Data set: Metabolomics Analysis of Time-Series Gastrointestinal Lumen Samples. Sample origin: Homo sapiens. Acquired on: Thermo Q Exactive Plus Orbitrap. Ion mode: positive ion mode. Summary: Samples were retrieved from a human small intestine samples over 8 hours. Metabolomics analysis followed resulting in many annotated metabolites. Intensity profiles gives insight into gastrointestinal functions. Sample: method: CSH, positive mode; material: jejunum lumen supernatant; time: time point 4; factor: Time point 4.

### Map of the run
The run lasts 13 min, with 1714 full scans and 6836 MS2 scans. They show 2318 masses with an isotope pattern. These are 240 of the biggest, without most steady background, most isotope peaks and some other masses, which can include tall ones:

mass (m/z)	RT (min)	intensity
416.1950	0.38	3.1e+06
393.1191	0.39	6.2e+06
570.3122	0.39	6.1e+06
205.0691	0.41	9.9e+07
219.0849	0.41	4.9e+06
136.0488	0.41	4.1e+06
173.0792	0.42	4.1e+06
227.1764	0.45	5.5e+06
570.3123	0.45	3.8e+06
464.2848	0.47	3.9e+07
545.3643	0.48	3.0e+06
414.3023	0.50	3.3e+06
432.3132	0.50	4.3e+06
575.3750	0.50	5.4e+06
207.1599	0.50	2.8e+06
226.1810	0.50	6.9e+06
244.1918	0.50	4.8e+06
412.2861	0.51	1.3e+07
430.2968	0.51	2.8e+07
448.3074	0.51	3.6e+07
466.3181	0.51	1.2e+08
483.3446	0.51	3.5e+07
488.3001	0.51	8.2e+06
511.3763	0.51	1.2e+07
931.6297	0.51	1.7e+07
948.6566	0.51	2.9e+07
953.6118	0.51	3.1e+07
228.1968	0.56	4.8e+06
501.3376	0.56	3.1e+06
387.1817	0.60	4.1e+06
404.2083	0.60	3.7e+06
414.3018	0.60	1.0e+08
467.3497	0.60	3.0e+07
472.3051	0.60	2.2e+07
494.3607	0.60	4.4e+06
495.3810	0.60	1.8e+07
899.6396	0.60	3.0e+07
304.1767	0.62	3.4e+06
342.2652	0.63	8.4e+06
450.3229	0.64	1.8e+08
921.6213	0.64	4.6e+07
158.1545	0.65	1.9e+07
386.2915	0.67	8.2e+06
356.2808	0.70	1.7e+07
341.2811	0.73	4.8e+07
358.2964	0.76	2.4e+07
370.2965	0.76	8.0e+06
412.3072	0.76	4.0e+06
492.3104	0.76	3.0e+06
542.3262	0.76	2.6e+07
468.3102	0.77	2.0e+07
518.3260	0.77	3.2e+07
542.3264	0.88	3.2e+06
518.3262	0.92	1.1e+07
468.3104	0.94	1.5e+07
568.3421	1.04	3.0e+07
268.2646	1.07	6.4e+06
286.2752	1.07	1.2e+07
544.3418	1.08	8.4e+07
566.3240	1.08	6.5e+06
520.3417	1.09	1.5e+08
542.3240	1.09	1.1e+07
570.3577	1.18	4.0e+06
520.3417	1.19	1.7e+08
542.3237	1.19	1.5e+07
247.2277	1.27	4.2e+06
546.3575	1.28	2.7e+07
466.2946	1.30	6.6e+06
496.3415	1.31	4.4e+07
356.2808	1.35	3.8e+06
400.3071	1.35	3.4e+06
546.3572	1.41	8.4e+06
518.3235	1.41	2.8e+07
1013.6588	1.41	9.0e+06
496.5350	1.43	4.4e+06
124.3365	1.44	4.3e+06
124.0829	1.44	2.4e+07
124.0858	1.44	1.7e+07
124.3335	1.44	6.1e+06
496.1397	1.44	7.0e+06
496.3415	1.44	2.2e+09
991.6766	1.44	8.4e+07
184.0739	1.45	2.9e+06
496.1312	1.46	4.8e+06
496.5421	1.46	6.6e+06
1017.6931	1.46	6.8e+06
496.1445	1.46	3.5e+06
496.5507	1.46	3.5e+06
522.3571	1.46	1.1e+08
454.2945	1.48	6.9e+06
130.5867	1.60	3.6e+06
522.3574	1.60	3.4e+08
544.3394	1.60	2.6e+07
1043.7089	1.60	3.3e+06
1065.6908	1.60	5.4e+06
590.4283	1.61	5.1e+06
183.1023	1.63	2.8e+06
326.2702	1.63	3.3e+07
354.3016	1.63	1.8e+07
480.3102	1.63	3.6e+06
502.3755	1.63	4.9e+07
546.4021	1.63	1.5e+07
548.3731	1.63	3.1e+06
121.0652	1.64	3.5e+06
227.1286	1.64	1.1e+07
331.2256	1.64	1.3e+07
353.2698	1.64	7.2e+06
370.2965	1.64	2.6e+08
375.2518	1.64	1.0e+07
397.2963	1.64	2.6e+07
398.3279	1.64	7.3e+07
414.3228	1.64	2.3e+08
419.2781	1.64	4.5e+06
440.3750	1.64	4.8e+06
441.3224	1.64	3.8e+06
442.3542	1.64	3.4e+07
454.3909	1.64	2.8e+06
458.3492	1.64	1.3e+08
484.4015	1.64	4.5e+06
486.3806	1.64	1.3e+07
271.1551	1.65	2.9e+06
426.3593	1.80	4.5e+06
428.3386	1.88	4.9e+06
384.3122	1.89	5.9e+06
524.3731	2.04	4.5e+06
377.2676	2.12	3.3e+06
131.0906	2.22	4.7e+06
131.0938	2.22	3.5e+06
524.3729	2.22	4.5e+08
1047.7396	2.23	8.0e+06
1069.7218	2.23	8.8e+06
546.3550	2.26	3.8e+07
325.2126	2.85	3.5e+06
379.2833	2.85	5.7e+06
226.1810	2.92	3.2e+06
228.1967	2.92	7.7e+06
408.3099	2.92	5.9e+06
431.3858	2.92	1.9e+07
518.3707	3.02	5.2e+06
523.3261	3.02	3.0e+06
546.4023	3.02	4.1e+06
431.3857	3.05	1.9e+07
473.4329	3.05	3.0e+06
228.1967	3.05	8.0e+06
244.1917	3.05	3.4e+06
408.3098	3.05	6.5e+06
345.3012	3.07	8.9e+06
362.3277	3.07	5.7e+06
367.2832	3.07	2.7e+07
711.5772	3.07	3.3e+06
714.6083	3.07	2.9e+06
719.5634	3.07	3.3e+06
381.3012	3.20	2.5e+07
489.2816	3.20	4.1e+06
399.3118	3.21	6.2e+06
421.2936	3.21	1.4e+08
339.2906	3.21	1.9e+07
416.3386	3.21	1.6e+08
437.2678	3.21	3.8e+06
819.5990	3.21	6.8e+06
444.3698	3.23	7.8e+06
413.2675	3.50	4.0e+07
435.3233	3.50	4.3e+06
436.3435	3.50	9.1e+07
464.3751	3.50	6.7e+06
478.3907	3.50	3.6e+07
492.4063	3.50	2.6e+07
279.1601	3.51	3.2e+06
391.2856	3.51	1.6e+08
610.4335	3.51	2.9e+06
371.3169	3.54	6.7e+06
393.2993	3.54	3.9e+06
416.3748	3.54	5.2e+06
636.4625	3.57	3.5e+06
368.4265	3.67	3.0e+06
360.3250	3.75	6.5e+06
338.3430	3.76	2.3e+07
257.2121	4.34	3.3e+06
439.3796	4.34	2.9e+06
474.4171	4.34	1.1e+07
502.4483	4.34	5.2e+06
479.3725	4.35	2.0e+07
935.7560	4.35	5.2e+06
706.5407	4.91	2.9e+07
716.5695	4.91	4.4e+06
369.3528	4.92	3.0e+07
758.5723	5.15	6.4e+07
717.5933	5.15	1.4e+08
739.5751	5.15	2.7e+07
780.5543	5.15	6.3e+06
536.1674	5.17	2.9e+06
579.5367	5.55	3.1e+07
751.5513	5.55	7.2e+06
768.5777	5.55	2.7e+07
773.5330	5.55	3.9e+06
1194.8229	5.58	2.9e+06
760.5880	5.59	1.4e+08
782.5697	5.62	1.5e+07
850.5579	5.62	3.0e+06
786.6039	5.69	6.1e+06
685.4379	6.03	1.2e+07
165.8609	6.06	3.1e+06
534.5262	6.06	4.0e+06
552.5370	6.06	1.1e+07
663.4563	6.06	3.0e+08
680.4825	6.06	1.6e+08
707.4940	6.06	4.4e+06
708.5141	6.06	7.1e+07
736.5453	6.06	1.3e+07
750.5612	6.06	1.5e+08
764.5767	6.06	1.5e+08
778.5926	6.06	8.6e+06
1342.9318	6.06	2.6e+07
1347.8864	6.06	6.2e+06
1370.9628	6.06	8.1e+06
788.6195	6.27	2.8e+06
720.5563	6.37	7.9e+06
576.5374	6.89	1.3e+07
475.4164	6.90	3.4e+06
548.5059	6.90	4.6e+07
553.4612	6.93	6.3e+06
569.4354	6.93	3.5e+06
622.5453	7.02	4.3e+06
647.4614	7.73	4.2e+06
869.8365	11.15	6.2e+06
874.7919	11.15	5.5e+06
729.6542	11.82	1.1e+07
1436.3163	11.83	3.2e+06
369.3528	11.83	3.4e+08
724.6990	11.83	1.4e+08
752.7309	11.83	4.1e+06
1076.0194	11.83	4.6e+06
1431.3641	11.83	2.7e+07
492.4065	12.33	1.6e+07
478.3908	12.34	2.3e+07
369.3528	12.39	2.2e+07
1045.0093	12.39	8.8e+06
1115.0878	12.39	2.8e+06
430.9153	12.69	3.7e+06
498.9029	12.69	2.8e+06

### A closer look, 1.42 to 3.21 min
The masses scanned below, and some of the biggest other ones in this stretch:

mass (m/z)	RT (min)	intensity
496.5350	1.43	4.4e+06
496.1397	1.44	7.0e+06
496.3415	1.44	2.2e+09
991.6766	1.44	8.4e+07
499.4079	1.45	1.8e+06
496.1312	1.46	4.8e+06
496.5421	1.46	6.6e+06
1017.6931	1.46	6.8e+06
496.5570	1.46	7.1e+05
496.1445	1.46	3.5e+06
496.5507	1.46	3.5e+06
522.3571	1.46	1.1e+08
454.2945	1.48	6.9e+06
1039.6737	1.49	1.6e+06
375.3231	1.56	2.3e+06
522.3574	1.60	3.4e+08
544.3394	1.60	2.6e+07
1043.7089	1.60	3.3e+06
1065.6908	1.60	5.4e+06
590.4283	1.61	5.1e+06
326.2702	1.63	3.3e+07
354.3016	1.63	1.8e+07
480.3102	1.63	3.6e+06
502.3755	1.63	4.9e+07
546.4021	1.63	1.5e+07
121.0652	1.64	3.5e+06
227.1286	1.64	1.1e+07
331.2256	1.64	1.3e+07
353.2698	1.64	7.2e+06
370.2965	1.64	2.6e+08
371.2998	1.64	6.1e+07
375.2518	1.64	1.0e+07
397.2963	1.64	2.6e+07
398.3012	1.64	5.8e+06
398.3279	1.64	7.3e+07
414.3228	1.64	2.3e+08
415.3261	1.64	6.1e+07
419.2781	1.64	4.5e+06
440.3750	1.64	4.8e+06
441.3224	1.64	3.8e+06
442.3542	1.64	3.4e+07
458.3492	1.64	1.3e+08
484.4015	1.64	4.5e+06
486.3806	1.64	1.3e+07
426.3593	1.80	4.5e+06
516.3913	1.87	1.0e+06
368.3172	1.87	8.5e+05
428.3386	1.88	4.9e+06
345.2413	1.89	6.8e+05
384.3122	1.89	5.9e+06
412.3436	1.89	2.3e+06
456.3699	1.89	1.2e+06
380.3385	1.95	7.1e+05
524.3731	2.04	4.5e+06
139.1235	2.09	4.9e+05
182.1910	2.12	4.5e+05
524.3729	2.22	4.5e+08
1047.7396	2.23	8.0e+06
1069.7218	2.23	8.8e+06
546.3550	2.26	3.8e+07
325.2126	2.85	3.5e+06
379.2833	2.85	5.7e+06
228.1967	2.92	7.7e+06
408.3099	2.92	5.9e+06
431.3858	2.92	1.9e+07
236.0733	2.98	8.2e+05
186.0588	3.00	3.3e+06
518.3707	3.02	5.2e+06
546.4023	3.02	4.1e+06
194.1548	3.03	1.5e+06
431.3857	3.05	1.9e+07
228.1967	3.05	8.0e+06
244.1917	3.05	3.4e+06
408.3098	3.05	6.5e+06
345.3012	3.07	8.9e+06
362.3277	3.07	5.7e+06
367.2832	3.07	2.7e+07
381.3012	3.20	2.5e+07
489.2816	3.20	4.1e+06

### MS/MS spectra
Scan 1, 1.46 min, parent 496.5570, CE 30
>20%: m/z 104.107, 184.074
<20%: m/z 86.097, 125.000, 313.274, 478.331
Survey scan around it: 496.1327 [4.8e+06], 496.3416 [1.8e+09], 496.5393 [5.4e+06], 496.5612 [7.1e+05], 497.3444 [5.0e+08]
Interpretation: By mass alone: 104.107 C5H14NO+, 86.097 C5H12N+. The spectrum may be mixed.

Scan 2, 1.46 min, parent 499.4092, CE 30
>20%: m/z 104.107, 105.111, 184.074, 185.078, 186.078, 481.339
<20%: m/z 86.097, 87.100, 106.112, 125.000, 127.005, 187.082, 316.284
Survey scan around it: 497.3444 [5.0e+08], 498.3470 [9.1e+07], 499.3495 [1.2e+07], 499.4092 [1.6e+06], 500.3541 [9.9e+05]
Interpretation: By mass alone: 104.107 C5H14NO+, 86.097 C5H12N+. The spectrum may be mixed.

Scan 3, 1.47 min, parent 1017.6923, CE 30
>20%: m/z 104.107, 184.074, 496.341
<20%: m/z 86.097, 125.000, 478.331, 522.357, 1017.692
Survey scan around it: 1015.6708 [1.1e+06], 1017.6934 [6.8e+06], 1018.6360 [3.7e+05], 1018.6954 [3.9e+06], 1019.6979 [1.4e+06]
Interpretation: By mass alone: 104.107 C5H14NO+, 86.097 C5H12N+.

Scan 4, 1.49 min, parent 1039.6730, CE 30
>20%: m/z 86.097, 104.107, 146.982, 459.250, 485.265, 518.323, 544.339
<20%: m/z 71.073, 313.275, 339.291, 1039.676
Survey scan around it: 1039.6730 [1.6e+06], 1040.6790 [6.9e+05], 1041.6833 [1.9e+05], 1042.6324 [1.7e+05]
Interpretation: By mass alone: 104.107 C5H14NO+, 86.097 C5H12N+.

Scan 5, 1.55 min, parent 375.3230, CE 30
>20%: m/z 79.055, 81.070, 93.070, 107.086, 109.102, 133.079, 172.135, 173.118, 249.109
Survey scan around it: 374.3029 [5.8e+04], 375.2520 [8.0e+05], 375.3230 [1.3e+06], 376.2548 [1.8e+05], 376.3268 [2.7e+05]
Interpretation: By mass alone: 173.118 C9H17O3+, 109.102 C8H13+, 107.086 C8H11+, 93.070 C7H9+, 81.070 C6H9+, 79.055 C6H7+.

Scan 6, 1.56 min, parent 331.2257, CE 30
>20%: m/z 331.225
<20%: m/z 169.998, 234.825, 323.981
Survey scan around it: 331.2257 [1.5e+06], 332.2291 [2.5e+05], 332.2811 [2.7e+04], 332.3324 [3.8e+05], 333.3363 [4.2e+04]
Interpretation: The ion is C19H32NaO3+. Another ion of the same compound would help confirm this.

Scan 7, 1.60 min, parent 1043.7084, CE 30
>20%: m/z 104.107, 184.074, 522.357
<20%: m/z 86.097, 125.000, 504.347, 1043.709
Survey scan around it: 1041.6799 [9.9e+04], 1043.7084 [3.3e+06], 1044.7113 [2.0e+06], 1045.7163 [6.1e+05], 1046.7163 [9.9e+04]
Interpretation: The ion is C52H105N2O14P2+. (p = 0.99). Class: Glycerophospholipids.
Fragment ions: 86.097 C5H12N+; 104.107 C5H14NO+; 125.000 C2H6O4P+; 184.074 C5H15NO4P+; 504.347 C26H51NO6P+; 1043.709 precursor

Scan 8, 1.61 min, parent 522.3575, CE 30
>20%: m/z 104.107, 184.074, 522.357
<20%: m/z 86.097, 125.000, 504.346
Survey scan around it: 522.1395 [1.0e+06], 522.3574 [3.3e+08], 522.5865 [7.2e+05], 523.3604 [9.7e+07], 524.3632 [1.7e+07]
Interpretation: lysophosphatidylcholine; LPC 18:1; C26H52NO7P; [M+H]+.
Fragment ions: 86.097 C5H12N+; 104.107 C5H14NO+; 125.000 C2H6O4P+; 184.074 C5H15NO4P+; 504.346 C26H51NO6P+ loss of H2O; 522.357 precursor

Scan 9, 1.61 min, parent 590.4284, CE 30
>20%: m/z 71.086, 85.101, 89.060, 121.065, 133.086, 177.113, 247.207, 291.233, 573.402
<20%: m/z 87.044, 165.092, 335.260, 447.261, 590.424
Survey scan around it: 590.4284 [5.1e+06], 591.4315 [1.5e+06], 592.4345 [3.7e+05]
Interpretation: Tentatively CCCCCCCCCc1ccc(OCCOCCOCCOCCOCCOCCOCCOCCO)cc1 or a related isomer (C31H56O9, [M+NH4]+). (p = 0.52). Class: Phenol ethers.
Possible structures for C31H56O9 [M+NH4]+ (probability): CCCCCCCCCc1ccc(OCCOCCOCCOCCOCCOCCOCCOCCO)cc1: 30%; CCCCCCC(C)(C)c1ccc(OCCOCCOCCOCCOCCOCCOCCOCCO)cc1: 20%; none of these: 50%
Fragment ions: 71.086 C5H11+; 85.101 C6H13+; 87.044 C4H7O2+; 121.065 C8H9O+; 165.092 C10H13O2+; 247.207 C17H27O+; 291.233 C19H31O2+; 447.261 C22H39O9+ loss of C9H21N; 573.402 C31H57O9+ loss of NH3; 590.424 precursor

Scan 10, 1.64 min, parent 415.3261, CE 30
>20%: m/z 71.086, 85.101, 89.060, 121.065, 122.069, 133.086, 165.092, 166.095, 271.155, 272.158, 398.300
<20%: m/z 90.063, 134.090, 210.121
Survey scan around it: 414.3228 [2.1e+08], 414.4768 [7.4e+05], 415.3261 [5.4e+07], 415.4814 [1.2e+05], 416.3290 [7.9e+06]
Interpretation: C23H44NO5+; most likely C23H40O5 as [M+NH4]+. No structure assigned. The selected precursor is its M+1 isotope peak. (p = 0.93)

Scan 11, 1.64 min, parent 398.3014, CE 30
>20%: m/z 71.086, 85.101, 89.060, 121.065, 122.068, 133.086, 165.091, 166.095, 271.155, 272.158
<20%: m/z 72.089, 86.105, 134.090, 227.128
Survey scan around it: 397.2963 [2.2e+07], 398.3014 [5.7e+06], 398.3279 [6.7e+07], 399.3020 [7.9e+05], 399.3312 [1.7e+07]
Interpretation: By mass alone: 133.086 C6H13O3+, 121.065 C8H9O+, 89.060 C4H9O2+, 85.101 C6H13+, 71.086 C5H11+. The spectrum may be mixed.

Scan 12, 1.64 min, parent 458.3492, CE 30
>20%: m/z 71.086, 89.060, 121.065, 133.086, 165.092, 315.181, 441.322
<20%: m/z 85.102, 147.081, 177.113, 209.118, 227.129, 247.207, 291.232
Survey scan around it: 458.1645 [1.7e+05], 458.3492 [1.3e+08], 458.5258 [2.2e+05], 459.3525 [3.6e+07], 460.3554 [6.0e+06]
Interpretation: C25H48NO6+; most likely C25H44O6 as [M+NH4]+. No structure assigned. (p = 1.00). Class: Benzene and substituted derivatives.
Possible structures for C25H44O6 [M+NH4]+ (probability): CCCCCCC(C)(C)c1ccc(OCCOCCOCCOCCOCCO)cc1: 28%; CCCCCCCCCc1ccc(OCCOCCOCCOCCOCCO)cc1: 14%; none of these: 58%
Fragment ions: 71.086 C5H11+; 85.102 C6H13+; 121.065 C8H9O+; 147.081 C10H11O+; 165.092 C10H13O2+; 209.118 C12H17O3+; 227.129 C12H19O4+; 247.207 C17H27O+; 315.181 C16H27O6+ loss of C9H21N; 441.322 C25H45O6+ loss of NH3

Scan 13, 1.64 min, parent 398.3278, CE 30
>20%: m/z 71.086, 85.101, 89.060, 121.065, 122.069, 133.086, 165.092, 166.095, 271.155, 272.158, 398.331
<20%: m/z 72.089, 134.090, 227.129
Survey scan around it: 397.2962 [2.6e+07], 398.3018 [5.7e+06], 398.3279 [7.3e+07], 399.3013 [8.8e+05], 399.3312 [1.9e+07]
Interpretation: C23H44NO4+; most likely C23H40O4 as [M+NH4]+. No structure assigned. (p = 0.88). Class: Phenol ethers.
Fragment ions: 71.086 C5H11+; 85.101 C6H13+; 121.065 C8H9O+; 165.092 C10H13O2+; 227.129 C12H19O4+ loss of C11H25N; 398.331 precursor

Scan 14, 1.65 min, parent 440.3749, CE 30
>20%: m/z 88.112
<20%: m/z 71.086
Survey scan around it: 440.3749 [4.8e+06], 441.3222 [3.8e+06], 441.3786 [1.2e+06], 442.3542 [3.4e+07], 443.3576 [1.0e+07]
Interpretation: Best ion formula, uncertain: C26H50NO4+. (p = 0.68).
Fragment ions: 71.086 C5H11+; 88.112 C5H14N+

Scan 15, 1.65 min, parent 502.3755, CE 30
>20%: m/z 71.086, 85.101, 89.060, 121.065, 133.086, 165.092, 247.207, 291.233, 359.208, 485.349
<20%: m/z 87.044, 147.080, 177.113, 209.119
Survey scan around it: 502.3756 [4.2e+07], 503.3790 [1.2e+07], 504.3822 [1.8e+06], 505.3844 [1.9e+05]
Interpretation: C27H52NO7+; most likely C27H48O7 as [M+NH4]+. No structure assigned. (p = 0.99). Class: Benzene and substituted derivatives.
Possible structures for C27H48O7 [M+NH4]+ (probability): CCCCCCC(C)(C)c1ccc(OCCOCCOCCOCCOCCOCCO)cc1: 21%; CCCCCCCCCc1ccc(OCCOCCOCCOCCOCCOCCO)cc1: 14%; none of these: 65%
Fragment ions: 71.086 C5H11+; 85.101 C6H13+; 87.044 C4H7O2+; 121.065 C8H9O+; 147.080 C10H11O+; 165.092 C10H13O2+; 209.119 C12H17O3+; 247.207 C17H27O+; 359.208 C18H31O7+ loss of C9H21N; 485.349 C27H49O7+ loss of NH3

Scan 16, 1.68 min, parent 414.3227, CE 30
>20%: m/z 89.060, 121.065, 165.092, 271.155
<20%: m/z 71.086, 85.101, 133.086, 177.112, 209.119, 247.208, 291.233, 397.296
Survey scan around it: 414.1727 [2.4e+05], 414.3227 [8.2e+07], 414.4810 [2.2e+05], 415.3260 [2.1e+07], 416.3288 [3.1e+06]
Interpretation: C23H44NO5+; most likely C23H40O5 as [M+NH4]+. No structure assigned. (p = 0.99).
Fragment ions: 71.086 C5H11+; 85.101 C6H13+; 121.065 C8H9O+; 165.092 C10H13O2+; 271.155 C14H23O5+ loss of C9H21N; 397.296 C23H41O5+ loss of NH3

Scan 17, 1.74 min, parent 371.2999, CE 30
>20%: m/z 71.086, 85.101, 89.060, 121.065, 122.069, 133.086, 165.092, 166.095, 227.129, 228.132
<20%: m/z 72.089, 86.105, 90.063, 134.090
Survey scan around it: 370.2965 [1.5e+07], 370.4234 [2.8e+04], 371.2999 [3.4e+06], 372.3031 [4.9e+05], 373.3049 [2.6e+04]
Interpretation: C21H40NO4+; most likely C21H36O4 as [M+NH4]+. No structure assigned. (p = 0.92) Class: Phenol ethers. The selected precursor is its M+1 isotope peak.

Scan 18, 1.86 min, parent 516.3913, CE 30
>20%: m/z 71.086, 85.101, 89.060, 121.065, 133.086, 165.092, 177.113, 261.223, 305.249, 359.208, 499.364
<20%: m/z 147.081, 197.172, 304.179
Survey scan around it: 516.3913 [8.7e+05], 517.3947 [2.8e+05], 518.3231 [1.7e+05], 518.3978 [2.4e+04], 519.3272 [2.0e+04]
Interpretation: Tentatively CCCCCCCCCCc1ccc(OCCOCCOCCOCCOCCOCCO)cc1 or a related isomer (C28H50O7, [M+NH4]+). (p = 0.52).
Possible structures for C28H50O7 [M+NH4]+ (probability): CCCCCCCCCCc1ccc(OCCOCCOCCOCCOCCOCCO)cc1: 30%; CCCCCCCC(C)(C)c1ccc(OCCOCCOCCOCCOCCOCCO)cc1 (in silico): 3%; none of these: 67%
Fragment ions: 71.086 C5H11+; 85.101 C6H13+; 121.065 C8H9O+; 147.081 C10H11O+; 165.092 C10H13O2+; 261.223 C18H29O+; 359.208 C18H31O7+ loss of C10H23N; 499.364 C28H51O7+ loss of NH3

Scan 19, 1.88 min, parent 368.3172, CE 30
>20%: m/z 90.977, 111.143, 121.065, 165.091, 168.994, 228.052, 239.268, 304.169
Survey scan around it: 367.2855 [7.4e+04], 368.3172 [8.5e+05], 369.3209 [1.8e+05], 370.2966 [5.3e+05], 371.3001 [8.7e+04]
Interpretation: Best ion formula, uncertain: C22H42NO3+. A better scan would help confirm this. Much of the strong signal is not assigned to this ion.

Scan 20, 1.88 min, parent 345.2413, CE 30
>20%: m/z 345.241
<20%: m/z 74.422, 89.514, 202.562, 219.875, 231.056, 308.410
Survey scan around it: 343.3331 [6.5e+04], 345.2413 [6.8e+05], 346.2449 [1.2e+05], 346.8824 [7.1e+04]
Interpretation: The ion is C20H34NaO3+. Another ion of the same compound would help confirm this.

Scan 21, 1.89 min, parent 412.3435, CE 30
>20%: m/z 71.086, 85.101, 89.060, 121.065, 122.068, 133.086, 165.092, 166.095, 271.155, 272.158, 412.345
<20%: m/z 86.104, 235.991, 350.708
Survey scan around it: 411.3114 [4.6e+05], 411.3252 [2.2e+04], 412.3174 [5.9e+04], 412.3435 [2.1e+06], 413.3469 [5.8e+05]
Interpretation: C24H46NO4+; most likely C24H42O4 as [M+NH4]+. No structure assigned. (p = 0.83). Class: Phenol ethers.
Possible structures for C24H42O4 [M+NH4]+ (probability): 2-[2-(2-dodecoxyethoxy)ethoxy]ethoxybenzene, CCCCCCCCCCCCOCCOCCOCCOc1ccccc1: 48%; 2-[2-[2-(4-dodecylphenoxy)ethoxy]ethoxy]ethanol, CCCCCCCCCCCCc1ccc(OCCOCCOCCO)cc1: 18%; none of these: 34%
Fragment ions: 71.086 C5H11+; 85.101 C6H13+; 121.065 C8H9O+; 165.092 C10H13O2+; 412.345 precursor

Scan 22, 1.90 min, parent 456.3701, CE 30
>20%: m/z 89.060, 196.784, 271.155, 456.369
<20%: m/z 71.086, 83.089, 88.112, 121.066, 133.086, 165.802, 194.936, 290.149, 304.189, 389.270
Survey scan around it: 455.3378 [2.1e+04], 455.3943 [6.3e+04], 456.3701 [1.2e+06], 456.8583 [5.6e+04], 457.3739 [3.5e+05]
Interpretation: The ion is C26H50NO5+. A better scan would help confirm this. Much of the strong signal is not assigned to this ion.

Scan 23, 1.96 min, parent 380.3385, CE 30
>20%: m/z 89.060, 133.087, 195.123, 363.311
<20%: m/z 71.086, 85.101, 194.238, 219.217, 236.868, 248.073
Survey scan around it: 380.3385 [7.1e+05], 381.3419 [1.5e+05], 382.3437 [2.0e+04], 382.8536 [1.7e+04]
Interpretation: Likely 3,6,9,12-Tetraoxatetracosan-1-ol, CCCCCCCCCCCCOCCOCCOCCOCCO or a close isomer (C20H42O5, [M+NH4]+). (p = 0.80). Class: Organooxygen compounds.
Fragment ions: 71.086 C5H11+; 85.101 C6H13+; 195.123 C8H19O5+ loss of C12H27N; 363.311 C20H43O5+ loss of NH3

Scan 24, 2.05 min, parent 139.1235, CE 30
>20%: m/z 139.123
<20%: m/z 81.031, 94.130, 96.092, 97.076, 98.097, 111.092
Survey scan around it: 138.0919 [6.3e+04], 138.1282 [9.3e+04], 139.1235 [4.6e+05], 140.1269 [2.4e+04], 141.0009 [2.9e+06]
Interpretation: The ion is C8H15N2+. (p = 0.99).
Fragment ions: 97.076 C5H9N2+ loss of C3H6; 98.097 C6H12N+ loss of C2H3N; 111.092 C6H11N2+ loss of C2H4; 139.123 precursor

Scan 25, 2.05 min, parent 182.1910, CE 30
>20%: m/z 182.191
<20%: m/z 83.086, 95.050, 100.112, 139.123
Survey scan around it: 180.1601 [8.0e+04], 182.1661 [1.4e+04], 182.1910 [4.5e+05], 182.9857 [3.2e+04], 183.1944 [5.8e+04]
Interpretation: The ion is C12H24N+. (p = 1.00).
Fragment ions: 83.086 C6H11+ loss of C6H13N; 100.112 C6H14N+ loss of C6H10; 182.191 precursor

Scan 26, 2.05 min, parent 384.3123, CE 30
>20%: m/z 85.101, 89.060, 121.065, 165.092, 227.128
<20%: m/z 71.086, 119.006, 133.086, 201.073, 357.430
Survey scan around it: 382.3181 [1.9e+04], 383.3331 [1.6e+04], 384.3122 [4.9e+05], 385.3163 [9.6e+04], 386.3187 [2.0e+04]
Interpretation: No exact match. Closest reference: MG 18:3 ([M+NH4]+ 370.2952), shifted by +14.0157 (+CH2). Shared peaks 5, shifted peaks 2. Formula C22H38O4, [M+NH4]+. Suggests one more CH2 (methylated form or homolog). Treat the relationship as a lead only.
Fragment ions: 71.086 C5H11+; 85.101 C6H13+; 121.065 C8H9O+; 165.092 C10H13O2+; 227.128 C12H19O4+ loss of C10H23N

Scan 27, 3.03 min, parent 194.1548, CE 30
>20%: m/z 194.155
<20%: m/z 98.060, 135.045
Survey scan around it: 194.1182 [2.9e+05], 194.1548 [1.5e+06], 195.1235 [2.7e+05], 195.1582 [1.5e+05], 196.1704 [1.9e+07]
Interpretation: The ion is C12H20NO+. Possibly formed in the source.

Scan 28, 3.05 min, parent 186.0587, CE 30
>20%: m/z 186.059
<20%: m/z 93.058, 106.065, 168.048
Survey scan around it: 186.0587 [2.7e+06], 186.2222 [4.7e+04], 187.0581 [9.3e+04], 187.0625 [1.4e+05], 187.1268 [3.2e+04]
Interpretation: Best ion formula, uncertain: C8H12NO2S+. This spectrum alone may not be enough to confirm it. (p = 0.66).
Fragment ions: 93.058 C6H7N+•; 106.065 C7H8N+ loss of CH4O2S; 168.048 C8H10NOS+ loss of H2O; 186.059 precursor

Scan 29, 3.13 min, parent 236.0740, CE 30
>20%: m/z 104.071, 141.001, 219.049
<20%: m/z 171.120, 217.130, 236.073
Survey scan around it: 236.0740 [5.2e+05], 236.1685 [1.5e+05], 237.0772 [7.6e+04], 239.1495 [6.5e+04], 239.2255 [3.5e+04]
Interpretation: Best ion formula, uncertain: C12H14NO2S+. Another ion of the same compound would help confirm this. (p = 0.65).
Fragment ions: 141.001 C6H5O2S+ loss of C6H9N; 219.049 C12H11O2S+ loss of NH3; 236.073 precursor

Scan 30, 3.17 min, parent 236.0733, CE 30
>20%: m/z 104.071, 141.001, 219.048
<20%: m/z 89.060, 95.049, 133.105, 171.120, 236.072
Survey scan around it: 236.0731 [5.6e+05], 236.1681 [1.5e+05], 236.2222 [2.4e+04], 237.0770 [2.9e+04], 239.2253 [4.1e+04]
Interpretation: By mass alone: 104.071 C4H10NO2+, 95.049 C6H7O+.

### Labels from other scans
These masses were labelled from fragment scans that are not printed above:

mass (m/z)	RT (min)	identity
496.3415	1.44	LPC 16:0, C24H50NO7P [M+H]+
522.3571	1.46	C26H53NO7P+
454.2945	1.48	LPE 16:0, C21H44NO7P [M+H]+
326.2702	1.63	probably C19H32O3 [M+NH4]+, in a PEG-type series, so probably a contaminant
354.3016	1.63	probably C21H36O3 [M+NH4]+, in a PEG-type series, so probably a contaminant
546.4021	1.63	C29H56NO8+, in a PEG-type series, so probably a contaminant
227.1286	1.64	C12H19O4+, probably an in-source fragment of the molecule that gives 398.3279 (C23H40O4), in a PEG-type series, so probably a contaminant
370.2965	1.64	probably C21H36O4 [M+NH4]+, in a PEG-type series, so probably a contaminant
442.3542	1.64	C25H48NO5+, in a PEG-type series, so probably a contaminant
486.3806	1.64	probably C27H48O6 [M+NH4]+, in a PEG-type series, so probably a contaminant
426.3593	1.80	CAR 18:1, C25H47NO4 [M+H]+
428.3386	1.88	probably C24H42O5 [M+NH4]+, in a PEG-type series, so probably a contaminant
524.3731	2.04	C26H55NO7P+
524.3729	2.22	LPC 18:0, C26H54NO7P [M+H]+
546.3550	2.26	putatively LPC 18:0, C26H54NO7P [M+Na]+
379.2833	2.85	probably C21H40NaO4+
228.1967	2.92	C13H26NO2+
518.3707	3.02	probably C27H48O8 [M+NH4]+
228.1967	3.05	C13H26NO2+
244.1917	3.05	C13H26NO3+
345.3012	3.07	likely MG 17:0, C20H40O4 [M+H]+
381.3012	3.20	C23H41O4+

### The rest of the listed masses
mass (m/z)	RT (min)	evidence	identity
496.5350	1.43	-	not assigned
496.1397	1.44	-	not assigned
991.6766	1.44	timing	probably [2M+H]+ of the molecule that gives 496.3415 (LPC 16:0)
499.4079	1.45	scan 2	not assigned
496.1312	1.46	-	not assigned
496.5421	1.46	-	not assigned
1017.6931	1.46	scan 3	not assigned
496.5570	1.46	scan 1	not assigned
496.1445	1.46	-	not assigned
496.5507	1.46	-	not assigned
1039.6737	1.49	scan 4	not assigned
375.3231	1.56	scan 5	not assigned
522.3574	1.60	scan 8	LPC 18:1, C26H52NO7P [M+H]+
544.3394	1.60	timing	probably [M+Na]+ of the molecule that gives 522.3574 (LPC 18:1)
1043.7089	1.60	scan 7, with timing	probably [2M+H]+ of the molecule that gives 522.3574 (LPC 18:1)
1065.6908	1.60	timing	probably [2M+Na]+ of the molecule that gives 522.3574 (LPC 18:1)
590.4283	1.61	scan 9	tentatively CCCCCCCCCc1ccc(OCCOCCOCCOCCOCCOCCOCCOCCO)cc1 or an isomer, C31H56O9 [M+NH4]+, usually a lab contaminant
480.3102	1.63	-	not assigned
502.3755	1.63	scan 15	probably C27H48O7 [M+NH4]+, in a PEG-type series, so probably a contaminant
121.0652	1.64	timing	probably an in-source fragment of the molecule that gives 414.3228 (C23H40O5), in a PEG-type series, so probably a contaminant
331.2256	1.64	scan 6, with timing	probably [M+Na]+ of the molecule that gives 326.2702 (C19H32O3), in a PEG-type series, so probably a contaminant
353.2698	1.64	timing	probably [M+H]+ of the molecule that gives 370.2965 (C21H36O4), in a PEG-type series, so probably a contaminant
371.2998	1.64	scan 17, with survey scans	probably an isotope peak of 370.2965
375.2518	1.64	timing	probably [M+Na]+ of the molecule that gives 370.2965 (C21H36O4), in a PEG-type series, so probably a contaminant
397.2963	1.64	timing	probably [M+H]+ of the molecule that gives 414.3228 (C23H40O5), in a PEG-type series, so probably a contaminant
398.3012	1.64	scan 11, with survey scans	probably an isotope peak of 397.2963
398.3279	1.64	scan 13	probably C23H40O4 [M+NH4]+, in a PEG-type series, so probably a contaminant
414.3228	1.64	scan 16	probably C23H40O5 [M+NH4]+, in a PEG-type series, so probably a contaminant
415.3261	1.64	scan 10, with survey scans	probably an isotope peak of 414.3228
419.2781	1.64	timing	probably [M+Na]+ of the molecule that gives 414.3228 (C23H40O5), in a PEG-type series, so probably a contaminant
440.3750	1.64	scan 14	tentatively C26H50NO4+
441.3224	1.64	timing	probably [M+H]+ of the molecule that gives 458.3492 (C25H44O6), in a PEG-type series, so probably a contaminant
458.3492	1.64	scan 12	probably C25H44O6 [M+NH4]+, in a PEG-type series, so probably a contaminant
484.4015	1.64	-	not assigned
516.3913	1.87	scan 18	tentatively CCCCCCCCCCc1ccc(OCCOCCOCCOCCOCCOCCO)cc1 or an isomer, C28H50O7 [M+NH4]+, usually a lab contaminant
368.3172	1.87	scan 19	tentatively C22H42NO3+ (the spectrum may be mixed)
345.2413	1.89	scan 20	probably C20H34NaO3+
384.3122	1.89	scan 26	probably C22H38O4 [M+NH4]+, in a PEG-type series, so probably a contaminant
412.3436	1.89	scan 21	probably C24H42O4 [M+NH4]+
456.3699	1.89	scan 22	probably C26H50NO5+ (the spectrum may be mixed)
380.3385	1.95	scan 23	likely 3,6,9,12-Tetraoxatetracosan-1-ol or an isomer, C20H42O5 [M+NH4]+, usually a lab contaminant
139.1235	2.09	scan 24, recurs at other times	C8H15N2+ (perhaps background, or a peak's tail)
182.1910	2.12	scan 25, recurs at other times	C12H24N+ (perhaps background, or a peak's tail)
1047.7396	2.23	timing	probably [2M+H]+ of the molecule that gives 524.3729 (LPC 18:0)
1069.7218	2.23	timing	probably [2M+Na]+ of the molecule that gives 524.3729 (LPC 18:0)
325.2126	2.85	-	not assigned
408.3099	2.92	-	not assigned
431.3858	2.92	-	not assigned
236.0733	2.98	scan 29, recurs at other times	tentatively C12H14NO2S+ (perhaps background, or a peak's tail)
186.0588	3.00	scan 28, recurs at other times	tentatively C8H12NO2S+ (perhaps background, or a peak's tail)
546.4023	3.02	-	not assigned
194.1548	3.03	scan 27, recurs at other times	probably C12H20NO+ (perhaps background, or a peak's tail)
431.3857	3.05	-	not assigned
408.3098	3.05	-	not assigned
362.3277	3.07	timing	probably [M+NH4]+ of the molecule that gives 345.3012 (likely MG 17:0)
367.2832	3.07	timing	probably [M+Na]+ of the molecule that gives 345.3012 (likely MG 17:0)
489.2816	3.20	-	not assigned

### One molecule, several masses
- At 1.44 min, 2 masses probably come from one molecule, LPC 16:0 (C24H50NO7P): 496.3415 [M+H]+ and 991.6766 [2M+H]+.
- At 1.60 min, 4 masses probably come from one molecule, LPC 18:1 (C26H52NO7P): 522.3574 [M+H]+, 544.3394 [M+Na]+, 1043.7089 [2M+H]+ and 1065.6908 [2M+Na]+.
- At 1.63 min, 2 masses probably come from one molecule, C19H32O3, in a PEG-type series, so probably a contaminant: 326.2702 [M+NH4]+ and 331.2256 [M+Na]+.
- At 1.64 min, 4 masses probably come from one molecule, C23H40O5, in a PEG-type series, so probably a contaminant: 414.3228 [M+NH4]+, 397.2963 [M+H]+, 419.2781 [M+Na]+ and 121.0652 fragment.
- At 1.64 min, 2 masses probably come from one molecule, C25H44O6, in a PEG-type series, so probably a contaminant: 458.3492 [M+NH4]+ and 441.3224 [M+H]+.
- At 1.64 min, 2 masses probably come from one molecule, C23H40O4, in a PEG-type series, so probably a contaminant: 398.3279 [M+NH4]+ and 227.1286 fragment.
- At 1.64 min, 3 masses probably come from one molecule, C21H36O4, in a PEG-type series, so probably a contaminant: 370.2965 [M+NH4]+, 353.2698 [M+H]+ and 375.2518 [M+Na]+.
- At 2.22 min, 3 masses probably come from one molecule, LPC 18:0 (C26H54NO7P): 524.3729 [M+H]+, 1047.7396 [2M+H]+ and 1069.7218 [2M+Na]+.
- At 3.07 min, 3 masses probably come from one molecule, likely MG 17:0 (C20H40O4): 345.3012 [M+H]+, 367.2832 [M+Na]+ and 362.3277 [M+NH4]+.